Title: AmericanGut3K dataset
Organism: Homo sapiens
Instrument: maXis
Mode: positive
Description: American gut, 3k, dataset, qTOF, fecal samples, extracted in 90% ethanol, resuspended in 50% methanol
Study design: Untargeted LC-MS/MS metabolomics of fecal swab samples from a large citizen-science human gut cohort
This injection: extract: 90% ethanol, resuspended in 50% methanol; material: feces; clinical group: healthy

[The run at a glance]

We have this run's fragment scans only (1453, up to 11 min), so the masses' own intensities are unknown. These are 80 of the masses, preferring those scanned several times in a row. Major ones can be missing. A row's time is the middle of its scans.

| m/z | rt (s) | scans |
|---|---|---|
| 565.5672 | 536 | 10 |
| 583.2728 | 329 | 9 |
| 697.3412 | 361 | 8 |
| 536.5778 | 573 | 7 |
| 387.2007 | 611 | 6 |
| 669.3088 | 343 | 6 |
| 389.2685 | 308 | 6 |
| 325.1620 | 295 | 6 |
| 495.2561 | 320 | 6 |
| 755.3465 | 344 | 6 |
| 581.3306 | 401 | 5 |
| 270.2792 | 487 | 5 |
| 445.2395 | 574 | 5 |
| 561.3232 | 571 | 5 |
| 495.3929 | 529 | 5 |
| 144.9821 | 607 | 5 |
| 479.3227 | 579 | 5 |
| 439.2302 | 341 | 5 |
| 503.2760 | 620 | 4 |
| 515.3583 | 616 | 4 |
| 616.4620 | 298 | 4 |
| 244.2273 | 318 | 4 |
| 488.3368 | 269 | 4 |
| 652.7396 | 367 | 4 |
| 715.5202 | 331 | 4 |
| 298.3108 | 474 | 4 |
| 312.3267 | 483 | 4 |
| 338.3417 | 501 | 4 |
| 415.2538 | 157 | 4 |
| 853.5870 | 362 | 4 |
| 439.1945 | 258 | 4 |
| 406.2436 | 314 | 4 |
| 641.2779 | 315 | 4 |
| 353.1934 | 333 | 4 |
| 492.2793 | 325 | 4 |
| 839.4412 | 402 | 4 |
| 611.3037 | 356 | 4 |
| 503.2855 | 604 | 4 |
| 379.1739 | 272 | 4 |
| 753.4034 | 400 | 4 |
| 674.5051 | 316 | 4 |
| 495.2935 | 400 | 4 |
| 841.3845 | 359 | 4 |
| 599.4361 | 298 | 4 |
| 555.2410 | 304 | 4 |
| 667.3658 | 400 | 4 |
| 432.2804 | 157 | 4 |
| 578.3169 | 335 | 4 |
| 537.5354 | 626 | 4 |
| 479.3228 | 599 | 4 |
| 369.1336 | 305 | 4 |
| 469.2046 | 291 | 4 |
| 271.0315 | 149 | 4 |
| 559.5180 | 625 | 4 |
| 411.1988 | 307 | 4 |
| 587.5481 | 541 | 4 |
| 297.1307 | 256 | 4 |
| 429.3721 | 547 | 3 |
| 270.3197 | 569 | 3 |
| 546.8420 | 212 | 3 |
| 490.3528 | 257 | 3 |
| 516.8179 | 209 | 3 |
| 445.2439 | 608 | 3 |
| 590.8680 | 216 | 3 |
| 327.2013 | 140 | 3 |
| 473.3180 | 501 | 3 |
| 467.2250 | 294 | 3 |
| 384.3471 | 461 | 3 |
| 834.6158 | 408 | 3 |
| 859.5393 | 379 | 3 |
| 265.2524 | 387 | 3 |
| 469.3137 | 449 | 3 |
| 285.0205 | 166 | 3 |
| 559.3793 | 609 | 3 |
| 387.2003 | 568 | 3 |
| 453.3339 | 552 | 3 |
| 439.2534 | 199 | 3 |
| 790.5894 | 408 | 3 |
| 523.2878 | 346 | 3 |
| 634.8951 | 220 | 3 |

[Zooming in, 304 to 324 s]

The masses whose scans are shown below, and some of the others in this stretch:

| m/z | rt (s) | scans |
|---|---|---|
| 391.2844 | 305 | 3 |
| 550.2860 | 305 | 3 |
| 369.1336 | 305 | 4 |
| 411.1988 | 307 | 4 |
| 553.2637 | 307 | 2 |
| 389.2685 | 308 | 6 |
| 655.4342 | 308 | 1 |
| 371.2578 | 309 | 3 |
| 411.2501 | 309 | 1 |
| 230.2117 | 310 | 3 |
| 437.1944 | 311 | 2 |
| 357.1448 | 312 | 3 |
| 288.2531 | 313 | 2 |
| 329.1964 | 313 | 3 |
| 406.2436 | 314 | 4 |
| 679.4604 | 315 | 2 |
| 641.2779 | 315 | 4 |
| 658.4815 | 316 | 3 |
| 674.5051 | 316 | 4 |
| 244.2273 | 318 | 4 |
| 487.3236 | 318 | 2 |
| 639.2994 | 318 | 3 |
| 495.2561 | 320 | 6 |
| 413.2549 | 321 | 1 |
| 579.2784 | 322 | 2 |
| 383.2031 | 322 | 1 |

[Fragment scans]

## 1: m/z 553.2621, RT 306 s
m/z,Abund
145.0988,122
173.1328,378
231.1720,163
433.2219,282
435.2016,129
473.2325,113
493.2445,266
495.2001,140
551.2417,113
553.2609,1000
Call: Tentative composition C26H42NaO11+. Confidence 0.60.
Fragment ions:
  553.2609 C26H42NaO11+ precursor
  493.2445 C26H37O9+
  473.2325 C21H38NaO10+ (loss of C5H4O)
  435.2016 C23H31O8+
  433.2219 C24H33O7+
  231.1720 C14H24NaO+
  173.1328 C13H17+

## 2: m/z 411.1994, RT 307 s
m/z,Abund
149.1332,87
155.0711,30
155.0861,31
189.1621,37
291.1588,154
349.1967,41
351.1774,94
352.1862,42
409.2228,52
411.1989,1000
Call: Tentative composition C19H32NaO8+. Confidence 0.63.
Fragment ions:
  411.1989 C19H32NaO8+ precursor
  351.1774 C17H28NaO6+ (loss of C2H4O2)
  349.1967 C18H30NaO5+ (loss of CH2O3)
  291.1588 C17H23O4+
  155.0861 C12H11+
  149.1332 C11H17+

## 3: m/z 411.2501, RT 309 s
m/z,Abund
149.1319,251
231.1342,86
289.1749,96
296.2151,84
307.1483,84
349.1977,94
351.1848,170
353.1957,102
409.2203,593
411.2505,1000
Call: Tentative composition C24H36NaO4+.

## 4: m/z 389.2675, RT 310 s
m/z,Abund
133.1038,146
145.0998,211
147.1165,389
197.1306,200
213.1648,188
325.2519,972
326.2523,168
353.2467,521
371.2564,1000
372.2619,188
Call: Ion formula C24H37O4+; adduct and structure open. A better scan would help confirm this. Confidence 0.97.
Ranked candidates for C24H36O4 [M+H]+:
  3,12-Diketocholanic acid, CC(CCC(=O)O)C1CCC2C3CCC4CC(=O)CCC4(C)C3CC(=O)C12C 0.22
  9(11),(5beta)-Cholenic acid-3alpha-ol-12-one, CC(CCC(=O)O)C1CCC2C3CCC4CC(O)CCC4(C)C3=CC(=O)C12C 0.09
  3beta-Hydroxy-7-oxochol-5-en-24-oic Acid, CC(CCC(=O)O)C1CCC2C3C(=O)C=C4CC(O)CCC4(C)C3CCC12C 0.07
  3,11-Dioxo-5beta-cholan-24-oic Acid, CC(CCC(=O)O)C1CCC2C3CCC4CC(=O)CCC4(C)C3C(=O)CC12C 0.05
  3,7-Diketocholanic acid, CC(CCC(=O)O)C1CCC2C3C(=O)CC4CC(=O)CCC4(C)C3CCC12C 0.03
  something else 0.54
Fragment ions:
  371.2564 C24H35O3+ (loss of H2O)
  353.2467 C24H33O2+ (loss of 2 H2O)
  325.2519 C23H33O+ (loss of CH2O2 + H2O)
  147.1165 C11H15+

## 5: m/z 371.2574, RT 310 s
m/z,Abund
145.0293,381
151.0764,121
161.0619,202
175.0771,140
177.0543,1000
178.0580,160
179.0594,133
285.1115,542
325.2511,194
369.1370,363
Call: Ion formula C24H35O3+; adduct and structure open. A better scan would help confirm this.

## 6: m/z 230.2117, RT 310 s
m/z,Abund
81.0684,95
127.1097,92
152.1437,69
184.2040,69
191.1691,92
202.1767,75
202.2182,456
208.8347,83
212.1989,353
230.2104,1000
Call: Ion formula C13H28NO2+; adduct and structure open. A better scan would help confirm this.

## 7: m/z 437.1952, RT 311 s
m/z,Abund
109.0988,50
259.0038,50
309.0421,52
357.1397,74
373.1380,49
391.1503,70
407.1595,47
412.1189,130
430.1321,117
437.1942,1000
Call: Tentative composition C24H30NaO6+. A better scan would help confirm this.

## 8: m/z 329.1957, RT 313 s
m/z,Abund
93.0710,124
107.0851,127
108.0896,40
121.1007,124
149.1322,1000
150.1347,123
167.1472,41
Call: Ion formula C17H29O6+; adduct and structure open. A better scan would help confirm this. Confidence 0.94.
Fragment ions:
  149.1322 C11H17+
  121.1007 C9H13+
  107.0851 C8H11+

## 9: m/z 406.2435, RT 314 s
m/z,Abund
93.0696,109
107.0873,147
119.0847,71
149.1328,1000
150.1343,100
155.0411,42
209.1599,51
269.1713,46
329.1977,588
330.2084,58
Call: Tentative composition C19H36NO8+. A better scan would help confirm this. Confidence 0.89.
Fragment ions:
  149.1328 C11H17+
  119.0847 C9H11+
  93.0696 C7H9+

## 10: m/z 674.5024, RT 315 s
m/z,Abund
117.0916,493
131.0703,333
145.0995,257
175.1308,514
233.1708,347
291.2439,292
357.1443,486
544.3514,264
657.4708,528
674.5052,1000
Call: Tentative composition C33H72NO12+. A better scan would help confirm this.

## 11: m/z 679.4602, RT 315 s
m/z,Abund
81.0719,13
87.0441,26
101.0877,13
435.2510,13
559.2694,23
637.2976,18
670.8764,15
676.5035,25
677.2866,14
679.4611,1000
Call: Tentative composition C33H68NaO12+. Another ion of the same compound would help confirm this.

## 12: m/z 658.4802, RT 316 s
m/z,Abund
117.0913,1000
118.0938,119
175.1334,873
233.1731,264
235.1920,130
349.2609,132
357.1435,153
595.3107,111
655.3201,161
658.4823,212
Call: Fragments with one fitting formula: 117.0913 C6H13O2+.

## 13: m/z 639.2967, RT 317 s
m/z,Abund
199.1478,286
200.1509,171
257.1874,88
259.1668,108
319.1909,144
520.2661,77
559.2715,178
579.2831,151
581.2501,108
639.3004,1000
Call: Tentative composition C30H48NaO13+. A better scan would help confirm this.

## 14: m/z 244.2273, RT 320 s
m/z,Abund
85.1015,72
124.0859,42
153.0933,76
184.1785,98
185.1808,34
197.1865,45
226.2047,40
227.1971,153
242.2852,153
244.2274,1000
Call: Tentative composition C14H30NO2+.

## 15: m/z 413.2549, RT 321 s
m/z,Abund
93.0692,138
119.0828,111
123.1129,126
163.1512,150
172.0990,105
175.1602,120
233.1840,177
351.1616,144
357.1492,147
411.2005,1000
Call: Tentative composition C22H37O7+. A better scan would help confirm this. Some main peaks are unassigned, so the spectrum may be mixed.

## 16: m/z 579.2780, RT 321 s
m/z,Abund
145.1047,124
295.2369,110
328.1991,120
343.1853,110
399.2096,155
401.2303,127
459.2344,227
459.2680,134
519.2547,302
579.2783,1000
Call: Tentative composition C28H44NaO11+.

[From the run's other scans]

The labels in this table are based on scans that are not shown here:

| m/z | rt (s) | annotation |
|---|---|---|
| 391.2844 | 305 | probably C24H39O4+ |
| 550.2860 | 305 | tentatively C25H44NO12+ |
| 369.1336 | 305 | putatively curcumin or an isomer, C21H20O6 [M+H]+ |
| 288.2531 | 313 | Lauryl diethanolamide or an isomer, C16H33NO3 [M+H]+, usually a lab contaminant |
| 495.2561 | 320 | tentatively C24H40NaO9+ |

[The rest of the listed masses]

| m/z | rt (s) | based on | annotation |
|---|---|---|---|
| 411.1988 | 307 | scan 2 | tentatively C19H32NaO8+ |
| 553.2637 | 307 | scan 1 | tentatively C26H42NaO11+ |
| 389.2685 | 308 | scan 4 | probably C24H37O4+ |
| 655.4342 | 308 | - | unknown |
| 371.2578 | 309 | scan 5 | probably C24H35O3+ |
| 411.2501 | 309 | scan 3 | tentatively C24H36NaO4+ |
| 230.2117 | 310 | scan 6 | probably C13H28NO2+ |
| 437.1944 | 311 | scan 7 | tentatively C24H30NaO6+ |
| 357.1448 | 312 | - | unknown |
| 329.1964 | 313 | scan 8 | probably C17H29O6+ |
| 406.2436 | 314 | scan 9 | tentatively C19H36NO8+ |
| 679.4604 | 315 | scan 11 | tentatively C33H68NaO12+ |
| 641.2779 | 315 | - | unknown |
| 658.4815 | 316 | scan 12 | unknown |
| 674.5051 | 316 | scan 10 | tentatively C33H72NO12+ |
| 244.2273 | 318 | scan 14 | tentatively C14H30NO2+ |
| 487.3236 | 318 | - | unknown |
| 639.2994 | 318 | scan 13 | tentatively C30H48NaO13+ |
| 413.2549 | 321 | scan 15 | tentatively C22H37O7+ (the spectrum may be mixed) |
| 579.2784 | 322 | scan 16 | tentatively C28H44NaO11+ |
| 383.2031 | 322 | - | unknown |